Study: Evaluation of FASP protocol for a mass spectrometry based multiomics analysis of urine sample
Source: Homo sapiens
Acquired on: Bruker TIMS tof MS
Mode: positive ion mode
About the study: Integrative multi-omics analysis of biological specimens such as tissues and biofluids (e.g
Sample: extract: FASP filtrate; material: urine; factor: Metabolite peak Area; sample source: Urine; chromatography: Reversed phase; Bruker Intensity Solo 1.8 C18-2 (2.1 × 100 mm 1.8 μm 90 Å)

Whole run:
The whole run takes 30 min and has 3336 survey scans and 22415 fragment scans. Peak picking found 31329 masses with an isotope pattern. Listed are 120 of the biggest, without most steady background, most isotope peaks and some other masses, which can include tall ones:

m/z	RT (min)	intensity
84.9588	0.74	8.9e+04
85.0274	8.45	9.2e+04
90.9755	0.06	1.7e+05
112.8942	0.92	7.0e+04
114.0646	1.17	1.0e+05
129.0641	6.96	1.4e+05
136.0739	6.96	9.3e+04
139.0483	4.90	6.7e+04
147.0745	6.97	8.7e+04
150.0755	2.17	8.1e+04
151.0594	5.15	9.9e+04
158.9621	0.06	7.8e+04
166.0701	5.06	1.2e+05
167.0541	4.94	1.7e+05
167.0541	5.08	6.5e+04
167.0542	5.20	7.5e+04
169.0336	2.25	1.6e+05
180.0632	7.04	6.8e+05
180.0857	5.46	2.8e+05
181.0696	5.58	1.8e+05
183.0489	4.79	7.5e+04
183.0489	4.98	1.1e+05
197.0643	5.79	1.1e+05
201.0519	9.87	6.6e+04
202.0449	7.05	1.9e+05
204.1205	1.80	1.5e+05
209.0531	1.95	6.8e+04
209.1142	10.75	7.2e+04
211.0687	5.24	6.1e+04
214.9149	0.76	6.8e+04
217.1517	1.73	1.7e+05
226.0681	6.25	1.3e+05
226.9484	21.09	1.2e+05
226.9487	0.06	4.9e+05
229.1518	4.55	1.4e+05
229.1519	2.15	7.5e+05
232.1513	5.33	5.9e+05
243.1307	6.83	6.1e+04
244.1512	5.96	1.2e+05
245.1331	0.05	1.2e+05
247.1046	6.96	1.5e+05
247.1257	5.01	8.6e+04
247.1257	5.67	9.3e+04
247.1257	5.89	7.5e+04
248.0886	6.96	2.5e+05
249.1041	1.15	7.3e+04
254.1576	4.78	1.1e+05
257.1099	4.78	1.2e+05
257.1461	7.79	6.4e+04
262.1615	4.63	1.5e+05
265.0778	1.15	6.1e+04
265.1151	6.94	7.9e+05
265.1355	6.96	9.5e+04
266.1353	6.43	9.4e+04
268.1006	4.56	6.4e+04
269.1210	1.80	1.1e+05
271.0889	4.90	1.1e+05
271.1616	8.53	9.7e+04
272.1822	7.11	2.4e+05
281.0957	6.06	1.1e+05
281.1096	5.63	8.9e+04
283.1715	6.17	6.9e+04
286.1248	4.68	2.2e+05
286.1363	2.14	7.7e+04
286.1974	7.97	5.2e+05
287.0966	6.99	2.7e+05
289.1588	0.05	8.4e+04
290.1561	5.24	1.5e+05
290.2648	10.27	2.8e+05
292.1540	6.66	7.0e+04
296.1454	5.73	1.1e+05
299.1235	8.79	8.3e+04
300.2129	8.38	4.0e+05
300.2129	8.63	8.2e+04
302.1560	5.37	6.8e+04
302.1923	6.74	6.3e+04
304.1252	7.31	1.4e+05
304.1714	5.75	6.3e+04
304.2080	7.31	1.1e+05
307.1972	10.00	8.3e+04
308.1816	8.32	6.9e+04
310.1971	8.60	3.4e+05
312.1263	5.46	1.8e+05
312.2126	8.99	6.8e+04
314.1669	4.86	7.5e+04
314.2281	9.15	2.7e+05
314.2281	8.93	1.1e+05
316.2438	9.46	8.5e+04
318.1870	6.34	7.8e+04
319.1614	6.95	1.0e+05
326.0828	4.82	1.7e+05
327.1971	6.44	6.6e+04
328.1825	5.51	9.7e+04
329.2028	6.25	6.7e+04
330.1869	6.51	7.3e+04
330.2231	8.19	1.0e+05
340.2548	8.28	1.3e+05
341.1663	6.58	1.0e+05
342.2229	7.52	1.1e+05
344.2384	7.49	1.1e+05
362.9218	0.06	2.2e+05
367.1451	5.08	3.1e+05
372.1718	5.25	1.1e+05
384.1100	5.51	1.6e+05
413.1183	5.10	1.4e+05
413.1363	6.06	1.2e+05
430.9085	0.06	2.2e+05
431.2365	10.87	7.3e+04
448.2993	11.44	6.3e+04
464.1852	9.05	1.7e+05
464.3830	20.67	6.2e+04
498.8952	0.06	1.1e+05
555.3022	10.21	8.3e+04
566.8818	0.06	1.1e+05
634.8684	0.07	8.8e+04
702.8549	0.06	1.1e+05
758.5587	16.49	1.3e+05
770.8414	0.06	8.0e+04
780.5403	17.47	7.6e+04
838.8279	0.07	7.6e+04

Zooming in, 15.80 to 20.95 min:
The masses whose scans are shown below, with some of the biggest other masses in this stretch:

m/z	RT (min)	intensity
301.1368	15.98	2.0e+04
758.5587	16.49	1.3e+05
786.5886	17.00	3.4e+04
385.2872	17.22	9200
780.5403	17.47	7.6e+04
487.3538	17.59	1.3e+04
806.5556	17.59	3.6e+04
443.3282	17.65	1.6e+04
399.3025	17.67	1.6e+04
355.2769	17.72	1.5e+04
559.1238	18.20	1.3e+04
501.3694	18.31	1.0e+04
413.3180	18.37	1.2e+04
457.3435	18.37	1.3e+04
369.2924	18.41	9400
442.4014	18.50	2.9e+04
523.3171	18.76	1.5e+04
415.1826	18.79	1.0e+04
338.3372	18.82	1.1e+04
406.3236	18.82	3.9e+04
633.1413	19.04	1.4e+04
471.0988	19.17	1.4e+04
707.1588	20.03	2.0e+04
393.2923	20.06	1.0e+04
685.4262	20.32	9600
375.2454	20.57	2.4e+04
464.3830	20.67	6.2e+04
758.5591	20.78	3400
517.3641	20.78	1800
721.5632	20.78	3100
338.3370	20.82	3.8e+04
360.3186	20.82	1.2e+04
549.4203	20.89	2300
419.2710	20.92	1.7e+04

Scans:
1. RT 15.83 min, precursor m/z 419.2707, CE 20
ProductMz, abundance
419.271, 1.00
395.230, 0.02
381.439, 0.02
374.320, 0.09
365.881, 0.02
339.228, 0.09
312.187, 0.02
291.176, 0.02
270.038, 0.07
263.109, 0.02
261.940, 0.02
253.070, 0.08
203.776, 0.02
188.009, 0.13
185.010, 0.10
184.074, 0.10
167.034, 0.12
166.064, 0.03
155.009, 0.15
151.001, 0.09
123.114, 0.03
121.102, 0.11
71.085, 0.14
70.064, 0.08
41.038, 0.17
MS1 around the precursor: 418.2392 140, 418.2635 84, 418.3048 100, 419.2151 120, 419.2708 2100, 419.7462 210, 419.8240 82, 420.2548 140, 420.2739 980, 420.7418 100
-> By mass alone: 121.102 C9H13+, 71.085 C5H11+, 70.064 C4H8N+, 41.038 C3H5+. Formula: undetermined. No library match.

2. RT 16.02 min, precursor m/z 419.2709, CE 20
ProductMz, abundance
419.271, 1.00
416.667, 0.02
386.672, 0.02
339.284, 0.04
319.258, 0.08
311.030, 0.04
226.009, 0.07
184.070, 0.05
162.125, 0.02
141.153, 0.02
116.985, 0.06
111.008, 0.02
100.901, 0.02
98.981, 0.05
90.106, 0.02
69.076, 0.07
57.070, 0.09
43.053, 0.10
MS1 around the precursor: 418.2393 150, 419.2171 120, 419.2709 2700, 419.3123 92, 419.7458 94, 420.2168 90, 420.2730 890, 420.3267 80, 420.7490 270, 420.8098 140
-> By mass alone: 57.070 C4H9+, 43.053 C3H7+. Formula: undetermined. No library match.

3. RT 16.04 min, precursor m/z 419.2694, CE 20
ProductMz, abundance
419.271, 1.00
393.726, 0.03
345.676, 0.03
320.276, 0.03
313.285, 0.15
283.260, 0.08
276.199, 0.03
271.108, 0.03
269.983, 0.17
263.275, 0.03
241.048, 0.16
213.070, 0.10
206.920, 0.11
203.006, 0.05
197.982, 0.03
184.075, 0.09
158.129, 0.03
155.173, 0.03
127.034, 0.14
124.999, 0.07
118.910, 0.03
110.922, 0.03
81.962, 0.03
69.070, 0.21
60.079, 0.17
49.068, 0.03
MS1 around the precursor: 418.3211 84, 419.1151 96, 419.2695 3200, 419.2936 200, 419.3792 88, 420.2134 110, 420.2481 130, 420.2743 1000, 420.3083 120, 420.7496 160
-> By mass alone: 69.070 C5H9+, 60.079 C3H10N+. Formula: undetermined. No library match.

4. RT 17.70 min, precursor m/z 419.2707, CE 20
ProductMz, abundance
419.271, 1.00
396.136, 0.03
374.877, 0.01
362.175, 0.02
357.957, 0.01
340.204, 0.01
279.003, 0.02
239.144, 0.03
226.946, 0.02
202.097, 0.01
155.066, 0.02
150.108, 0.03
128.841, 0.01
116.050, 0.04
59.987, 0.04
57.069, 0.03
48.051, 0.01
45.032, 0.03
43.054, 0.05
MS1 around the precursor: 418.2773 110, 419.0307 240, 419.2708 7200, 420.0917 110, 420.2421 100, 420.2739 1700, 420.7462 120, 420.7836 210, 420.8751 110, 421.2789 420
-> By mass alone: 57.069 C4H9+, 45.032 C2H5O+, 43.054 C3H7+. Formula: undetermined. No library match.

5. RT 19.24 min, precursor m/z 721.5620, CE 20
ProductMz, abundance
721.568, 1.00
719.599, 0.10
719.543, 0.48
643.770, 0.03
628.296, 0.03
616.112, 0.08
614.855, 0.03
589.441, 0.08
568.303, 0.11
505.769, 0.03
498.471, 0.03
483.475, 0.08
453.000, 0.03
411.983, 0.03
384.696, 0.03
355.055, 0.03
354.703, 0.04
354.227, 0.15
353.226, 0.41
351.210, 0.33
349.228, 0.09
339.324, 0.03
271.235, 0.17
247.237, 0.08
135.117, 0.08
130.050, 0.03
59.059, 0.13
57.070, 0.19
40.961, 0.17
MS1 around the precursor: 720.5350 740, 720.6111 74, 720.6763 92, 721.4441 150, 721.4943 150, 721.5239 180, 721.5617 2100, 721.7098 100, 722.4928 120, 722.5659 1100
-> By mass alone: 59.059 C2H7N2+, 57.070 C4H9+. Formula: undetermined. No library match.

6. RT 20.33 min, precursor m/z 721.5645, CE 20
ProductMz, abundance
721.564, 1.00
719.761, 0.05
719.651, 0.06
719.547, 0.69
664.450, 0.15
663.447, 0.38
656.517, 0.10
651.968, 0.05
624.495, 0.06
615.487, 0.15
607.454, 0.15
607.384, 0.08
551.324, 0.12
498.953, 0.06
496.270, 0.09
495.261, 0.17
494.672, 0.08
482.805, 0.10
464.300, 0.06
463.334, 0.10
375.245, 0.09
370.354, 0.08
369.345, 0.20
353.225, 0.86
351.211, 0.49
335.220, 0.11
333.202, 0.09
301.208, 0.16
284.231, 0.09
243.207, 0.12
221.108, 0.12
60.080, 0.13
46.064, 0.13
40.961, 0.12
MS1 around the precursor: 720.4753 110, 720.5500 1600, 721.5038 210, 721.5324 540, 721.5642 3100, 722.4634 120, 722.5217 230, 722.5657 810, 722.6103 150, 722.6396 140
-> By mass alone: 60.080 C3H10N+, 46.064 C2H8N+. Formula: undetermined. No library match.

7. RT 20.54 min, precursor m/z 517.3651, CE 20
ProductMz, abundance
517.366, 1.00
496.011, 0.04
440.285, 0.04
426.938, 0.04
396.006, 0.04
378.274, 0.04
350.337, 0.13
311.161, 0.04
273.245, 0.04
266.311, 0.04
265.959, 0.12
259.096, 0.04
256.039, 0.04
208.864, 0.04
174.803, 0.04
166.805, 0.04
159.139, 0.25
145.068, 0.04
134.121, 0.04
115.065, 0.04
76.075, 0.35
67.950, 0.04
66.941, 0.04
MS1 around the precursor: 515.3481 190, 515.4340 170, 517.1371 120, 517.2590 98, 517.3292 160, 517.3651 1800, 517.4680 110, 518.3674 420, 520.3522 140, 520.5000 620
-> By mass alone: 159.139 C9H19O2+, 76.075 C3H10NO+. Formula: undetermined. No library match.

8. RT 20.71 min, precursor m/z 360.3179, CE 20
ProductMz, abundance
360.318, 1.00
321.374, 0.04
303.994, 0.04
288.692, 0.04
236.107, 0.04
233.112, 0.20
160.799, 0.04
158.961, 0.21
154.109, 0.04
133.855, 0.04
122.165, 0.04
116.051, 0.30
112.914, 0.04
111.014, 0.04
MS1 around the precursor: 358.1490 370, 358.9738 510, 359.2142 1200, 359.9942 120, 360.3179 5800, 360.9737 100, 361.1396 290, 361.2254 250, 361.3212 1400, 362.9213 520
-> Composition C22H43NNaO+; not identified further. Another ion of the same compound would help confirm this.

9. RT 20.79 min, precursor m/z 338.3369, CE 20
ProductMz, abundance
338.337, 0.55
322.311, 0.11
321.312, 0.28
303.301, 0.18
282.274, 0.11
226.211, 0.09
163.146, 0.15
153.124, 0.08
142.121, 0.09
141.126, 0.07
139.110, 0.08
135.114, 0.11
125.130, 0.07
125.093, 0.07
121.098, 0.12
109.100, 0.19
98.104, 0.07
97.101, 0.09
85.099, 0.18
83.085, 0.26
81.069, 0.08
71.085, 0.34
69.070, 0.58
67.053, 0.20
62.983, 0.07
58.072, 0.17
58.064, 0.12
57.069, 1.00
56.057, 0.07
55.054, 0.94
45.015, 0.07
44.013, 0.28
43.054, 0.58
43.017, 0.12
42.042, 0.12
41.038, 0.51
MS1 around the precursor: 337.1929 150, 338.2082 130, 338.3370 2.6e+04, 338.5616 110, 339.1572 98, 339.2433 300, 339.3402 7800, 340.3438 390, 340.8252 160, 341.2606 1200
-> Likely formula C22H43NO ([M+H]+, ion C22H44NO+). (p = 0.93).
Peak assignments: m/z 41.038 C3H5+ | m/z 43.017 C2H3O+ | m/z 43.054 C3H7+ | m/z 44.013 CH2NO+ | m/z 55.054 C4H7+ | m/z 57.069 C4H9+ | m/z 58.064 C3H8N+ | m/z 67.053 C5H7+ | m/z 69.070 C5H9+ | m/z 71.085 C5H11+ | m/z 81.069 C6H9+ | m/z 83.085 C6H11+ | m/z 97.101 C7H13+ | m/z 109.100 C8H13+ | m/z 125.130 C9H17+ | m/z 135.114 C10H15+ | m/z 139.110 C9H15O+ | m/z 141.126 C9H17O+ | m/z 142.121 C8H16NO+ | m/z 163.146 C12H19+ | m/z 282.274 C18H36NO+ (C4H8 lost) | m/z 303.301 C22H39+ (H2O + NH3 lost) | m/z 321.312 C22H41O+ (NH3 lost) | m/z 322.311 C21H40NO+ (CH4 lost) | m/z 338.337 C22H44NO+ (precursor)

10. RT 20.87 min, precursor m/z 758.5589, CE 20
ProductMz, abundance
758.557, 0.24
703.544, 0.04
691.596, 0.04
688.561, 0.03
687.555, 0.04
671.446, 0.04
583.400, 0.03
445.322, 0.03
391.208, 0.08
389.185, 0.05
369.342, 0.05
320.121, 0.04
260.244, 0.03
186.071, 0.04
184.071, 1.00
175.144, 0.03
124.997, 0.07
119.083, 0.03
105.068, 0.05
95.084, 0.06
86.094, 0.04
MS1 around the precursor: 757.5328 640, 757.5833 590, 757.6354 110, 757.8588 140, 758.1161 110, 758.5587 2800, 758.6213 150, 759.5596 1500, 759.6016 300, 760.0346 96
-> Likely formula C42H80NO8P ([M+H]+, ion C42H81NO8P+). (p = 0.84).
Peak assignments: m/z 95.084 C7H11+ | m/z 105.068 C8H9+ | m/z 184.071 C5H15NO4P+ | m/z 758.557 C42H81NO8P+ (precursor)

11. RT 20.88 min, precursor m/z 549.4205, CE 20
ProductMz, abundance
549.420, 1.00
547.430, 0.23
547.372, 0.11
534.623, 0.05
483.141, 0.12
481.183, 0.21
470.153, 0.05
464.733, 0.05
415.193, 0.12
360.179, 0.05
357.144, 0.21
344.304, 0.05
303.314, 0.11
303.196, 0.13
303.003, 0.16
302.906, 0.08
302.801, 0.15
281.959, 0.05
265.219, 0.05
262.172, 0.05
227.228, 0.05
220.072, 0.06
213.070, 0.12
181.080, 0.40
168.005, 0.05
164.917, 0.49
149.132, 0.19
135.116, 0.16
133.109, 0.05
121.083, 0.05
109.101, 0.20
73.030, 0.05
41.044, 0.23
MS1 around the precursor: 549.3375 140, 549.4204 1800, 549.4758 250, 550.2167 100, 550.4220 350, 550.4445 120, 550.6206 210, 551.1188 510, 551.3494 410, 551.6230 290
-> By mass alone: 149.132 C11H17+, 109.101 C8H13+, 73.030 C3H5O2+. Formula: undetermined. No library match.

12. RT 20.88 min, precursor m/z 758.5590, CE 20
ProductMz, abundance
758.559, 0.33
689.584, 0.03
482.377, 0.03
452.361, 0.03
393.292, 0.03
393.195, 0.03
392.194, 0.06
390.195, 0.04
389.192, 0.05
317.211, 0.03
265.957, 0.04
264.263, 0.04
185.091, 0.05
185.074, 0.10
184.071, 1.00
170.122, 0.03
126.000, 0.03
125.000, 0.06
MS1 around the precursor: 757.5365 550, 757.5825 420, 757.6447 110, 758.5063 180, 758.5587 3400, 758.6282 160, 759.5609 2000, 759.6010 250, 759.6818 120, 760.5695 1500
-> Probably PC 34:2, C42H80NO8P, as [M+H]+. (p = 0.90).
Peak assignments: m/z 125.000 C2H6O4P+ | m/z 184.071 C5H15NO4P+ | m/z 185.091 C6H18O4P+ | m/z 758.559 C42H81NO8P+ (precursor)

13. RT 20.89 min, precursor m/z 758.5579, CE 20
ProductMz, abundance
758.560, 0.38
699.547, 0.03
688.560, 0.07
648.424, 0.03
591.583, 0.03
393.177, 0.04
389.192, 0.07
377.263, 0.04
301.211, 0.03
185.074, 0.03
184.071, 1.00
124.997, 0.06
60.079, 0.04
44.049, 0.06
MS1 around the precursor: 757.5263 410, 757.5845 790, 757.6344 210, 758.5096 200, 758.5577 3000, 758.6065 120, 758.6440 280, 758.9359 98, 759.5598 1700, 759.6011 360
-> Likely formula C42H80NO8P ([M+H]+, ion C42H81NO8P+). (p = 0.75).
Peak assignments: m/z 44.049 C2H6N+ | m/z 60.079 C3H10N+ | m/z 184.071 C5H15NO4P+ | m/z 688.560 C39H79NO6P+ (C3H2O2 lost) | m/z 758.560 C42H81NO8P+ (precursor)

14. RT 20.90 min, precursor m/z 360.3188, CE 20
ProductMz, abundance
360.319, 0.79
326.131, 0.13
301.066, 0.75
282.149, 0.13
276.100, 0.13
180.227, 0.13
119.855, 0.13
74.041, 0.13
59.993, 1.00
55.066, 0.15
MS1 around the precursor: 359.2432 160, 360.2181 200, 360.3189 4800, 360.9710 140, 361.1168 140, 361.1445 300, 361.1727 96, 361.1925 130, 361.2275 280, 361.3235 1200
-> Elutes with scan 9, and together they fit one molecule, C22H43NO, as [M+H]+ there and [M+Na]+ here. That would make the ion C22H43NNaO+.

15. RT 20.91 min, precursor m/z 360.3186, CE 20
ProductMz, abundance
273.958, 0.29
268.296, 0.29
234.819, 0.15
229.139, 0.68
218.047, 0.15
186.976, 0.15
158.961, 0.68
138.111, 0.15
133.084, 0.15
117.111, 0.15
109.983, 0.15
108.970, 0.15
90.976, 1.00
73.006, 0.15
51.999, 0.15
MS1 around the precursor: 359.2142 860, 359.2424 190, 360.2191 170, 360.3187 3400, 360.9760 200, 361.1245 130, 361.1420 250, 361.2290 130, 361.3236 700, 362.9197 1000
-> Comes out with scan 9, and the two masses fit one molecule, C22H43NO, as [M+H]+ there and [M+Na]+ here. The ion is then C22H43NNaO+.

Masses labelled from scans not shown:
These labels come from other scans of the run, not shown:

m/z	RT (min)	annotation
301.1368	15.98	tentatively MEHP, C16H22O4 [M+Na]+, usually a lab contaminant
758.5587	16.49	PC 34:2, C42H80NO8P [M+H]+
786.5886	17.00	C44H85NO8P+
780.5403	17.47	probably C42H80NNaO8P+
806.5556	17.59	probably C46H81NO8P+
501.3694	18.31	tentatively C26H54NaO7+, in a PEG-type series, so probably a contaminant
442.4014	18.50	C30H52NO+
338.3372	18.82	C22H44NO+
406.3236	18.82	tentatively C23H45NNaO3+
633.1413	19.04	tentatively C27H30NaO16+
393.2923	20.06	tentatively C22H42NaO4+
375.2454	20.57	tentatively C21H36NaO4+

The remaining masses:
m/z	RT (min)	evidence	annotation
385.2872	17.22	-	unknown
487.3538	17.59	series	probably a PEG-type polymer or detergent, one of a series with steps of C2H4O
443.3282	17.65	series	probably a PEG-type polymer or detergent, one of a series with steps of C2H4O
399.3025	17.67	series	probably a PEG-type polymer or detergent, one of a series with steps of C2H4O
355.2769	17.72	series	probably a PEG-type polymer or detergent, one of a series with steps of C2H4O
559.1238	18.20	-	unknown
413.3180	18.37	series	probably a PEG-type polymer or detergent, one of a series with steps of C2H4O
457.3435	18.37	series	probably a PEG-type polymer or detergent, one of a series with steps of C2H4O
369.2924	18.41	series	probably a PEG-type polymer or detergent, one of a series with steps of C2H4O
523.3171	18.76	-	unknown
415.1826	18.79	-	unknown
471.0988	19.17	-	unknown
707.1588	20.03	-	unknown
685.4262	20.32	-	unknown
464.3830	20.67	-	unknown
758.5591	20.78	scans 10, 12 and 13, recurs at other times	likely PC 34:2, C42H80NO8P [M+H]+ (perhaps background, or a peak's tail)
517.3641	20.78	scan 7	unknown
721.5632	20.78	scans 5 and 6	unknown
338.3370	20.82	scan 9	probably C22H43NO [M+H]+
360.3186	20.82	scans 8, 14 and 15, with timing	probably [M+Na]+ of the molecule that gives 338.3370 (C22H43NO)
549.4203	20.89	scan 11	unknown
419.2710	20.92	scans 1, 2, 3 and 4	unknown

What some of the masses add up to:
- At 20.82 min, 2 masses probably come from one molecule, C22H43NO: 338.3370 [M+H]+ and 360.3186 [M+Na]+.